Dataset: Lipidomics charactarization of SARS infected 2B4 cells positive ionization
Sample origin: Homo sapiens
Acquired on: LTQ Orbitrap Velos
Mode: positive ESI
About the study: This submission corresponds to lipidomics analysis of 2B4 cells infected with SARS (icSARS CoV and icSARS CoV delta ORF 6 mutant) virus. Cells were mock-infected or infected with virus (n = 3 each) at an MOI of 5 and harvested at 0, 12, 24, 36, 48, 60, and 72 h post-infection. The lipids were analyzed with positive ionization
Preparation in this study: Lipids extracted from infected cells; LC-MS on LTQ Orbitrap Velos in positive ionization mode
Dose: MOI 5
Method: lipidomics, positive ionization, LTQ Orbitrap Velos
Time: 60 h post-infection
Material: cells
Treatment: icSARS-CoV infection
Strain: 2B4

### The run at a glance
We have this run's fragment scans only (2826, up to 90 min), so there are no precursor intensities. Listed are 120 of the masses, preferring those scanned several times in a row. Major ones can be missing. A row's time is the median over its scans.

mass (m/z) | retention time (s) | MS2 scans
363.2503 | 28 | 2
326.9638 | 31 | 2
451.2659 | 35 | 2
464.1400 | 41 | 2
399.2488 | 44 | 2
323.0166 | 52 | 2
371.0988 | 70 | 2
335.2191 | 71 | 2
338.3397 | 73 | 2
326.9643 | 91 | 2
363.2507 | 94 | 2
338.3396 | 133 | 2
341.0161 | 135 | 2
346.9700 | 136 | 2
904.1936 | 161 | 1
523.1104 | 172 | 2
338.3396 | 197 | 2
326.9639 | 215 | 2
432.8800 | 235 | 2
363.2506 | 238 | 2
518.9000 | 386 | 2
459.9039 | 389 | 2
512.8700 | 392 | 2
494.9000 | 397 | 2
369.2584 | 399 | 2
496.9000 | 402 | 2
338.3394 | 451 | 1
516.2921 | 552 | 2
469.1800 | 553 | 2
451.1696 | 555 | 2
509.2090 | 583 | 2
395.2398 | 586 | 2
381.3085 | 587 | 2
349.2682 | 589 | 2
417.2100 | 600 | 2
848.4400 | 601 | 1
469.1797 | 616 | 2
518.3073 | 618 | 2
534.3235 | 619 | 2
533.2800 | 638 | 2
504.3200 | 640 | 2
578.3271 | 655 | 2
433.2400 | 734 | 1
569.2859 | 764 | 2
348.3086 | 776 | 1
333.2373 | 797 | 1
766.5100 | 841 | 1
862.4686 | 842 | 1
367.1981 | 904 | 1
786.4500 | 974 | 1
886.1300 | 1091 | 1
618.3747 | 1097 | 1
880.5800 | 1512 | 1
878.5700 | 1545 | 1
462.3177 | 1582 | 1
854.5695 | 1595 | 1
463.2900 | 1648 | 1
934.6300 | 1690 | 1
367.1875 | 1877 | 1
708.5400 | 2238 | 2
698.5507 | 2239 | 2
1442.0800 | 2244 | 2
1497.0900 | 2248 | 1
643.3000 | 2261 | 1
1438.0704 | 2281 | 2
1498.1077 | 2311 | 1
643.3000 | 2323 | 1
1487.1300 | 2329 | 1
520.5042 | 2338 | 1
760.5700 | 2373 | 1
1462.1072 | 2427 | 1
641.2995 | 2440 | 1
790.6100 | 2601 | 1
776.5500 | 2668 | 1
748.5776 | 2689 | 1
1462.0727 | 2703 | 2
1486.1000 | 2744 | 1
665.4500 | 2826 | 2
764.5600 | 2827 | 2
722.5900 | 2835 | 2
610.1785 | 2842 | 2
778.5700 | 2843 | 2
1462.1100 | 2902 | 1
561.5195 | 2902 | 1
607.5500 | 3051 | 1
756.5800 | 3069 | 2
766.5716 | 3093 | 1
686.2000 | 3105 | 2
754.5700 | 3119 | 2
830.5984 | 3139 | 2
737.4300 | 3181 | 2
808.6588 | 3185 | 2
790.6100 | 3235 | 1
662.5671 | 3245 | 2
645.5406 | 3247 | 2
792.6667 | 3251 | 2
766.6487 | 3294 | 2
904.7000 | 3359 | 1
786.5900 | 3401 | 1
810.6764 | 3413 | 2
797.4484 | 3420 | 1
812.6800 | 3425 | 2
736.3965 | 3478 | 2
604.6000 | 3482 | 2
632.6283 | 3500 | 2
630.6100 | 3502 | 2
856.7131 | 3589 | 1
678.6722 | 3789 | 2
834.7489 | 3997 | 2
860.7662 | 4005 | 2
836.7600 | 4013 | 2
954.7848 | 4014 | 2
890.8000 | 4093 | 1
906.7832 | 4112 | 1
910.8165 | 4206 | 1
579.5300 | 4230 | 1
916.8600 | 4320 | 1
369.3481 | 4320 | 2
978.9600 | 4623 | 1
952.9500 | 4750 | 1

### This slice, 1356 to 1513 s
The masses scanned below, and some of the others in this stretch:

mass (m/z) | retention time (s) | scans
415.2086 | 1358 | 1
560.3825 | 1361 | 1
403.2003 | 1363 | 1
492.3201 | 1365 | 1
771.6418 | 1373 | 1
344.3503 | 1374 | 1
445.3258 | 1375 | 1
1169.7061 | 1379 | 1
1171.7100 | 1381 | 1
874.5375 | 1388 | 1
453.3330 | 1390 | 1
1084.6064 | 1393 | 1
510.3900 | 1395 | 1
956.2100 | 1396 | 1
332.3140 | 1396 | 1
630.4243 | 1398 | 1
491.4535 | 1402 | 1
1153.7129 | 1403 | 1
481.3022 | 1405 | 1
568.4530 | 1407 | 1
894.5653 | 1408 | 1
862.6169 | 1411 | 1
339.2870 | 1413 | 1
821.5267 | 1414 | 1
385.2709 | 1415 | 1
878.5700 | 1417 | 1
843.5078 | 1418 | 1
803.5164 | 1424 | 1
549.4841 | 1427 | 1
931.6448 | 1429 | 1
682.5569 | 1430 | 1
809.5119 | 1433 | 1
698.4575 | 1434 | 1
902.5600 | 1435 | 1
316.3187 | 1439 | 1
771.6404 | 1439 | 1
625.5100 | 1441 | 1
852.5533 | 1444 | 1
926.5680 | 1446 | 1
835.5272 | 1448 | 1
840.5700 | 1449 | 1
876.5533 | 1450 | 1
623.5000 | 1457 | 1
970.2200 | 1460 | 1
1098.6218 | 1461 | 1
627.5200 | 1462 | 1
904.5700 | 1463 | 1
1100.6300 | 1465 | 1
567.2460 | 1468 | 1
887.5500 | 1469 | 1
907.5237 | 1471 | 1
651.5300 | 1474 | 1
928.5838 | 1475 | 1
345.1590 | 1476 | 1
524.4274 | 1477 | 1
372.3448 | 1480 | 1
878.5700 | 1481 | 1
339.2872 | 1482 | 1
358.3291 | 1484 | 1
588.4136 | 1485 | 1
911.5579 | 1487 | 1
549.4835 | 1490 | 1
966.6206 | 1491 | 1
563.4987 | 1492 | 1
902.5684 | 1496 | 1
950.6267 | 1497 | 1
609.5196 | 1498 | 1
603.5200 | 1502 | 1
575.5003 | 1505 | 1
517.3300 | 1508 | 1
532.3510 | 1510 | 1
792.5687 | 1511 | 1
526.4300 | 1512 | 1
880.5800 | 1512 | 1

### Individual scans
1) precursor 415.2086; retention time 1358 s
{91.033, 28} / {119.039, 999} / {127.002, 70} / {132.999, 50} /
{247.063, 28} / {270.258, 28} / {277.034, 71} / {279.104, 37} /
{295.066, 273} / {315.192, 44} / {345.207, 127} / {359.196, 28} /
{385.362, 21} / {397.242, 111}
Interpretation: Tentative composition C24H31O6+. This scan alone may not settle the call. Some main peaks are unassigned, so the spectrum may be mixed.

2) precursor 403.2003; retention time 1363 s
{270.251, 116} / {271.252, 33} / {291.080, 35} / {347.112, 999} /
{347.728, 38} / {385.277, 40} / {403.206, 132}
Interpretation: Tentative composition C23H32O4P+. This scan alone may not settle the call. Some main peaks are unassigned, so the spectrum may be mixed.

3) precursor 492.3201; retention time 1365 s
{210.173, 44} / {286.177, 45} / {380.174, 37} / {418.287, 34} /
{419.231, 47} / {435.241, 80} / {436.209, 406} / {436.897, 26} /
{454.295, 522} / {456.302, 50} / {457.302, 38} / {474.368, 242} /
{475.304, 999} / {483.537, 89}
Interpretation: Tentative composition C28H47NO4P+. This ion alone may not settle the call. Some main peaks are unassigned, so the spectrum may be mixed.

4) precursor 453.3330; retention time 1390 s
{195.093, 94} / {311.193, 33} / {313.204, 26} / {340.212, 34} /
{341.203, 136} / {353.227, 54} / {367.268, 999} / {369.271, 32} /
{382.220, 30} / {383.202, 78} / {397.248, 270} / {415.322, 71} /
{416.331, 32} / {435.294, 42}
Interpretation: Tentative composition C30H45O3+. This scan alone may not settle the call. Some main peaks are unassigned, so the spectrum may be mixed.

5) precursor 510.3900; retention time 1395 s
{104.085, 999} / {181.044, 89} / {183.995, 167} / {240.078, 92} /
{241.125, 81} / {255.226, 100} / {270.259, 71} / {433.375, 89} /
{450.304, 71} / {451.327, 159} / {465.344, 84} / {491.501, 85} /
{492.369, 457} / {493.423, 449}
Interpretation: Tentative composition C26H57NO6P+. This scan alone may not settle the call.

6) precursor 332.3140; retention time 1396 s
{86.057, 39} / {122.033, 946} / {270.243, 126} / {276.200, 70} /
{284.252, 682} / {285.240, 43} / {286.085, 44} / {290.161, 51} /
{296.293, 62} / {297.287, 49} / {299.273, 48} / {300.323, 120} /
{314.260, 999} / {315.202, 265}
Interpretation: Tentative composition C19H42NO3+. This scan alone may not settle the call.

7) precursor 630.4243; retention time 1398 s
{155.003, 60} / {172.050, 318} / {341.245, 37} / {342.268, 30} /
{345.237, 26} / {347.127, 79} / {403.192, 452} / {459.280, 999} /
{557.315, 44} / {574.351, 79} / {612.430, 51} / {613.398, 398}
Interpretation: Neutral losses: NH3 to 613.398. Candidate ion formulas, none certain: C39H56N3O4+ 0.25; C36H60N3O4S+ 0.25.

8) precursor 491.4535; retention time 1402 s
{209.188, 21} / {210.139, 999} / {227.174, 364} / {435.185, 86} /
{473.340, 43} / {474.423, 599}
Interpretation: Level 4: C31H58N2O2 | [M+H]+.
Annotated peaks: 227.174: C12H23N2O2+; 474.423: C31H56NO2+

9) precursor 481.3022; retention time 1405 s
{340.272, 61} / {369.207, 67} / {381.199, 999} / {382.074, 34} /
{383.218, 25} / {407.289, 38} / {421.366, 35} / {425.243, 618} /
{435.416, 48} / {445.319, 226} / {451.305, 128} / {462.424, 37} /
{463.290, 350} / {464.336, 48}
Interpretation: Neutral losses: H2O to 463.290, C4H8 to 425.243. Candidate ion formulas, none certain: C27H42N2NaO4+ 0.10.

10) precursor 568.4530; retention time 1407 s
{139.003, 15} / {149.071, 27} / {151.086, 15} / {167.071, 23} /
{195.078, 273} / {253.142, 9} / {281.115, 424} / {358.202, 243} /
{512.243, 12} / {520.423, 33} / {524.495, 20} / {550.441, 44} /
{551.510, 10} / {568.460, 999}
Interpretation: Tentative composition C33H62NO6+. This scan alone may not settle the call.

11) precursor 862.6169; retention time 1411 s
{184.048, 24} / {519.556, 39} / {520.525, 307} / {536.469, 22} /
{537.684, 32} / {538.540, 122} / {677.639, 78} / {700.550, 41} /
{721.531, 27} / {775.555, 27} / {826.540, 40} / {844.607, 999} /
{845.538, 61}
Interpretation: A weak lead: Hex2Cer 34:1;O2, C46H87NO13, [M+H]+. This scan alone may not settle the call.
Annotated peaks: 677.639: C44H85O4+; 700.550: C43H74NO6+; 844.607: C46H86NO12+

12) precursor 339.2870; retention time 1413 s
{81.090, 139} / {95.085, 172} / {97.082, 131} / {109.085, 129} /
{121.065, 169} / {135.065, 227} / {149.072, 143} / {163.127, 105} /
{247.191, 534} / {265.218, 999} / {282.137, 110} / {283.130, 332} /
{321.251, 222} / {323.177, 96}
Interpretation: Tentative composition C21H39O3+.

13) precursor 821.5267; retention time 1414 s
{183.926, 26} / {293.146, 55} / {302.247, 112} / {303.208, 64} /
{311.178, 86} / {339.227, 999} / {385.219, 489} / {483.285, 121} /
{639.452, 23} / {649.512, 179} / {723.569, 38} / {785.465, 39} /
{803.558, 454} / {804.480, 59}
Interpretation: C46H78O10P+; most likely C46H77O10P as [M+H]+. No structure assigned. Class: Glycerophospholipids. This scan alone may not settle the call.
Annotated peaks: 385.219: C20H33O7+; 483.285: C26H44O6P+

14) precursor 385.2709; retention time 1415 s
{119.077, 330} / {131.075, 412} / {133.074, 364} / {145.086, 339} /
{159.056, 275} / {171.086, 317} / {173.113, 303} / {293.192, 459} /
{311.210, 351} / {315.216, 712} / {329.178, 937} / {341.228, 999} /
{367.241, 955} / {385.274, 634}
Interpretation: Tentative composition C25H37O3+. This scan alone may not settle the call. Some main peaks are unassigned, so the spectrum may be mixed.

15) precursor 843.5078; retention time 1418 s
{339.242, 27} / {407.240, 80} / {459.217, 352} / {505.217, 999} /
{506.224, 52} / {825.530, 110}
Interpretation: Appears at about the same time as scan 13, and the two masses fit one molecule, C46H77O10P, as [M+H]+ there and [M+Na]+ here. The ion is then C46H77NaO10P+.

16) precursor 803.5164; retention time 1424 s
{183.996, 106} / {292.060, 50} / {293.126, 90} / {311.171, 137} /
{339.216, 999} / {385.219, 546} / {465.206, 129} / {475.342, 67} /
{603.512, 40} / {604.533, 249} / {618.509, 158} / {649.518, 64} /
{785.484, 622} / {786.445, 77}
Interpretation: Tentative composition C46H76O9P+. This scan alone may not settle the call.

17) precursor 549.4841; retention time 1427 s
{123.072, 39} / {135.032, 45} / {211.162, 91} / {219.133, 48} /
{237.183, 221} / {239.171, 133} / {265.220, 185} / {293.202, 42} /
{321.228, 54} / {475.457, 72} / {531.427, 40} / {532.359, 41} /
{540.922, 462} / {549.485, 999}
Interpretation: Composition C35H65O4+; not identified further. This scan alone may not settle the call.

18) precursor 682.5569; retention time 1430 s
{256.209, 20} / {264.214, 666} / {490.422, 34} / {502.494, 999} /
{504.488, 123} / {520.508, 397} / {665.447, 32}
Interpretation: Probably HexCer 34:1;O2, C40H77NO8, as [M+H-H2O]+.
Annotated peaks: 264.214: C13H30NO4+; 502.494: C34H64NO+; 520.508: C34H66NO2+

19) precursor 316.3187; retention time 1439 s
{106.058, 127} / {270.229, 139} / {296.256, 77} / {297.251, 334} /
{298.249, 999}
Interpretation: Tentative composition C19H42NO2+.

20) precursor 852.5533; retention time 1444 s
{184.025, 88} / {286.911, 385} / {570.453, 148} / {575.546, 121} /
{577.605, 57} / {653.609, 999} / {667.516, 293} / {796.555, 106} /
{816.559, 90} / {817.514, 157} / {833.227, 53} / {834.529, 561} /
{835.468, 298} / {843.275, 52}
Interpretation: Tentative composition C43H83NO13P+. This ion alone may not settle the call.
Annotated peaks: 184.025: C7H6NO5+; 570.453: C29H65NO7P+; 575.546: C35H76O3P+; 653.609: C41H81O5+; 667.516: C39H71O8+; 817.514: C43H78O12P+

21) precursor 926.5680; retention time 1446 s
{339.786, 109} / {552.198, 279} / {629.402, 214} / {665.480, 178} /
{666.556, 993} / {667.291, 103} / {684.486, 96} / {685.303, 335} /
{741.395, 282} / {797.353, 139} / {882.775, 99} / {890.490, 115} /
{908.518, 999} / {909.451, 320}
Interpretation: Tentative composition C49H85NO13P+. This scan alone may not settle the call.
Annotated peaks: 685.303: C33H50O13P+; 741.395: C38H62O12P+

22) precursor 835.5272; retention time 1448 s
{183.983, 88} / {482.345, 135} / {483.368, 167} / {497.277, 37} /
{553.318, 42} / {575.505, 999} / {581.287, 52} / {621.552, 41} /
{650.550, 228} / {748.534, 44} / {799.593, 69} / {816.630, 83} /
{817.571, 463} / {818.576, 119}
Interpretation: C43H80O13P+; most likely C43H79O13P as [M+H]+. No structure assigned.
Annotated peaks: 483.368: C28H51O6+; 575.505: C37H67O4+

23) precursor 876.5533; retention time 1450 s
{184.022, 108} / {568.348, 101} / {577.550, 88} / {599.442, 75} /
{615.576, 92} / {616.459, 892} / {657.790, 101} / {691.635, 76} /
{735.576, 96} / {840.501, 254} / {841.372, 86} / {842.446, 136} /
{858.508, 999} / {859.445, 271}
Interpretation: Tentative composition C45H83NO13P+. This ion alone may not settle the call. Some main peaks are unassigned, so the spectrum may be mixed.

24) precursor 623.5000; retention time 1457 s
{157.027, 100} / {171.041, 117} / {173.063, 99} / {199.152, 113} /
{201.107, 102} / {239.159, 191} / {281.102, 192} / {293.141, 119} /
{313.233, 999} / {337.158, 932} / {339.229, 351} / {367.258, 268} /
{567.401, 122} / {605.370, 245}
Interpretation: Composition C41H67O4+; not identified further. This scan alone may not settle the call.

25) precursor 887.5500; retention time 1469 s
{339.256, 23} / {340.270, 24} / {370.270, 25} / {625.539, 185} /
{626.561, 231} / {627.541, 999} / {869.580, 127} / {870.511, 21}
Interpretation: A weak lead: PI 38:5, C47H81O13P, [M+H]+. The selected precursor is its M+2 isotope peak.

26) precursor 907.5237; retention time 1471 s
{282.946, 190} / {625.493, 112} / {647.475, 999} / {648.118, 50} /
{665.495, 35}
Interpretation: C47H81NaO13P+; most likely C47H81O13P as [M+Na]+. No structure assigned. This scan alone may not settle the call.

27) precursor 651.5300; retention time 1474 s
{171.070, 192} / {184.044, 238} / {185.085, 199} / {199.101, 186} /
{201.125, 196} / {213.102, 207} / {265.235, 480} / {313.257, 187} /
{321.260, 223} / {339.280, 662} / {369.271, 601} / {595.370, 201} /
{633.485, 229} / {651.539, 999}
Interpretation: Tentative composition C43H71O4+. This scan alone may not settle the call. Some main peaks are unassigned, so the spectrum may be mixed.

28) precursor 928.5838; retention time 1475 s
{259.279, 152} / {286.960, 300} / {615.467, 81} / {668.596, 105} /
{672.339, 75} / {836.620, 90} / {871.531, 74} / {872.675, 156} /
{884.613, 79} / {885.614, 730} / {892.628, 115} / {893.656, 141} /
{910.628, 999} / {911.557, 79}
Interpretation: Tentative composition C49H87NO13P+. This scan alone may not settle the call.

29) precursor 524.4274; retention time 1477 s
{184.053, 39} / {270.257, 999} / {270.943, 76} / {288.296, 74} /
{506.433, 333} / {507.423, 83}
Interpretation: Tentative composition C31H58NO5+. This scan alone may not settle the call.

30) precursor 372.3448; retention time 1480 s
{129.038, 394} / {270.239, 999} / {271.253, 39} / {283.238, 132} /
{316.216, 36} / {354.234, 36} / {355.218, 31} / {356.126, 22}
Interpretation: Tentative composition C22H46NO3+. This scan alone may not settle the call.
Annotated peaks: 270.239: C16H32NO2+

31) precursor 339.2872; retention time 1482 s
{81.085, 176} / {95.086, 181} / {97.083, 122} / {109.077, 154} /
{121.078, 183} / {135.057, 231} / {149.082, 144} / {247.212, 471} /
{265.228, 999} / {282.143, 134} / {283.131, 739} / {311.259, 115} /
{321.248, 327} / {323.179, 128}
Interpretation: Tentative composition C21H39O3+. This scan alone may not settle the call. Some main peaks are unassigned, so the spectrum may be mixed.

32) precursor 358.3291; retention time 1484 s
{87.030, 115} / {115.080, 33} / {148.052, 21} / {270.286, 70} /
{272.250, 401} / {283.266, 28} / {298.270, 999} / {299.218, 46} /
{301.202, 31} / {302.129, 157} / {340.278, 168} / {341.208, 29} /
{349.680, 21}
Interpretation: Tentative composition C21H44NO3+. This scan alone may not settle the call.
Annotated peaks: 298.270: C18H36NO2+

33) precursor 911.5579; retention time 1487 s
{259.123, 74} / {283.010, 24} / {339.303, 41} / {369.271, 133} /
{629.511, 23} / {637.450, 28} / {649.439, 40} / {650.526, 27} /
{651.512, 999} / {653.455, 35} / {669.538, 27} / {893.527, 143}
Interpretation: Probably PI 40:6, C49H83O13P, as [M+H]+. This scan alone may not settle the call.
Annotated peaks: 339.303: C25H39+; 649.439: C34H66O9P+

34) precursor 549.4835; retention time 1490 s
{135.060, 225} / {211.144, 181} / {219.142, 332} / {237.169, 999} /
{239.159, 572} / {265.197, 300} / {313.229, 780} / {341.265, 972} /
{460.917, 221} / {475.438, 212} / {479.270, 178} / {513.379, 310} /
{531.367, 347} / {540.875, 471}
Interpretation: Tentative composition C35H65O4+. This scan alone may not settle the call.

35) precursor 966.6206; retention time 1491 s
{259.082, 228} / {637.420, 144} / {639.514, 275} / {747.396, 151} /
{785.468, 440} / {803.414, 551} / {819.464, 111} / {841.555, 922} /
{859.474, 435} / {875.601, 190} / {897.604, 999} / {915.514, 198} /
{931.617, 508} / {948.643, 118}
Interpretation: Tentative composition C56H90NO8P2+. This ion alone may not settle the call.

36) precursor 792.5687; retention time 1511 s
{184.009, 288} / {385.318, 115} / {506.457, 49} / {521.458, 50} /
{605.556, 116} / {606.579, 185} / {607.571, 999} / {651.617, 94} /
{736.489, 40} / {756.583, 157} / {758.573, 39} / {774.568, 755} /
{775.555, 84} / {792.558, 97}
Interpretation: phosphatidylserine; PS 36:0; C42H82NO10P; [M+H]+.
Annotated peaks: 506.457: C32H60NO3+; 521.458: C33H61O4+; 605.556: C36H78O4P+; 606.579: C39H76NO3+; 774.568: C42H81NO9P+

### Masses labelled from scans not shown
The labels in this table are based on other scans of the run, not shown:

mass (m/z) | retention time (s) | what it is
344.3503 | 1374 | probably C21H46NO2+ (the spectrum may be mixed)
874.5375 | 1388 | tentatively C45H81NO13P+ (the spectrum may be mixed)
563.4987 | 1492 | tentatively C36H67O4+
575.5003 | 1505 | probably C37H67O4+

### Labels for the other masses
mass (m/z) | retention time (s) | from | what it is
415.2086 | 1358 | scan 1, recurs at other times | tentatively C24H31O6+ (the spectrum may be mixed) (perhaps background, or a peak's tail)
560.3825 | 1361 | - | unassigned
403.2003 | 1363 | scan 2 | tentatively C23H32O4P+ (the spectrum may be mixed)
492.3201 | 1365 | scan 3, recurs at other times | tentatively C28H47NO4P+ (the spectrum may be mixed) (perhaps background, or a peak's tail)
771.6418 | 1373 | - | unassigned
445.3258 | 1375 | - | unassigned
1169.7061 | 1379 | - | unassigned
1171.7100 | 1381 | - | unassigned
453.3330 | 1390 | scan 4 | tentatively C30H45O3+ (the spectrum may be mixed)
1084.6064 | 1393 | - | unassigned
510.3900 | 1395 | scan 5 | tentatively C26H57NO6P+
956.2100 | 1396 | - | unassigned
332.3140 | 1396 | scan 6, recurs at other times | tentatively C19H42NO3+ (perhaps background, or a peak's tail)
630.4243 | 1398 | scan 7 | unassigned
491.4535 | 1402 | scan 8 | probably C31H58N2O2 [M+H]+
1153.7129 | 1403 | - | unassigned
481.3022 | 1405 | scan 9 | unassigned
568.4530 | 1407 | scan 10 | tentatively C33H62NO6+
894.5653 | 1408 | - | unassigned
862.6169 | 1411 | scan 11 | tentatively Hex2Cer 34:1;O2, C46H87NO13 [M+H]+
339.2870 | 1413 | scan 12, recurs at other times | tentatively C21H39O3+ (perhaps background, or a peak's tail)
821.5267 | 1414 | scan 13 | probably C46H77O10P [M+H]+
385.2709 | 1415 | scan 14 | tentatively C25H37O3+ (the spectrum may be mixed)
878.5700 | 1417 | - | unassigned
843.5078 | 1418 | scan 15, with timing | probably [M+Na]+ of the molecule that gives 821.5267 (C46H77O10P)
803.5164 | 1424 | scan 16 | tentatively C46H76O9P+
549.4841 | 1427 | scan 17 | probably C35H65O4+
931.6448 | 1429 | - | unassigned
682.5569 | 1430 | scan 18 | likely HexCer 34:1;O2, C40H77NO8 [M+H-H2O]+
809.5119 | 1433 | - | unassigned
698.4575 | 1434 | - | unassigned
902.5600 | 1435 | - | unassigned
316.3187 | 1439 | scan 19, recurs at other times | tentatively C19H42NO2+ (perhaps background, or a peak's tail)
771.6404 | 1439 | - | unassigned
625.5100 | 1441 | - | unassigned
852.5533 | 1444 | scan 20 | tentatively C43H83NO13P+
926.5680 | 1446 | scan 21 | tentatively C49H85NO13P+
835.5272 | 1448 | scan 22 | probably C43H79O13P [M+H]+
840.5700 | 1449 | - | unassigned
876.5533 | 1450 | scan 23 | tentatively C45H83NO13P+ (the spectrum may be mixed)
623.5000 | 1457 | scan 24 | probably C41H67O4+
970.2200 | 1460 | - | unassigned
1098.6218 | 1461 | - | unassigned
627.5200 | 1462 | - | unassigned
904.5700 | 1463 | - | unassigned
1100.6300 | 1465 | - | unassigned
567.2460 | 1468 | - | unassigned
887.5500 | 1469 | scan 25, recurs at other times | perhaps an isotope peak of C47H82O13P+ (perhaps background, or a peak's tail)
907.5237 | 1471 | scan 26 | probably C47H81O13P [M+Na]+
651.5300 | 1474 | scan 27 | tentatively C43H71O4+ (the spectrum may be mixed)
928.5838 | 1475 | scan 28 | tentatively C49H87NO13P+
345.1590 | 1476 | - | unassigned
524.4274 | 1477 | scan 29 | tentatively C31H58NO5+
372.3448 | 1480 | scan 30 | tentatively C22H46NO3+
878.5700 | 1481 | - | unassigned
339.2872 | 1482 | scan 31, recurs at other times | tentatively C21H39O3+ (the spectrum may be mixed) (perhaps background, or a peak's tail)
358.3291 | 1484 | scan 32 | tentatively C21H44NO3+
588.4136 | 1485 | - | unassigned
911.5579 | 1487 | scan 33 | likely PI 40:6, C49H83O13P [M+H]+
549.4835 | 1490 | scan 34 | tentatively C35H65O4+
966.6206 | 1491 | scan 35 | tentatively C56H90NO8P2+
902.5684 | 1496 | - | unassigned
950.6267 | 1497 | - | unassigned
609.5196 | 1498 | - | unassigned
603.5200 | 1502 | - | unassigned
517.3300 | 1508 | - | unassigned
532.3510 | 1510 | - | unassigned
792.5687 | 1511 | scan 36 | PS 36:0, C42H82NO10P [M+H]+
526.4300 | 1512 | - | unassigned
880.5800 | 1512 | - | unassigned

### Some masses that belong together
- At 1414 s, 2 masses probably come from one molecule, C46H77O10P: 821.5267 [M+H]+ and 843.5078 [M+Na]+.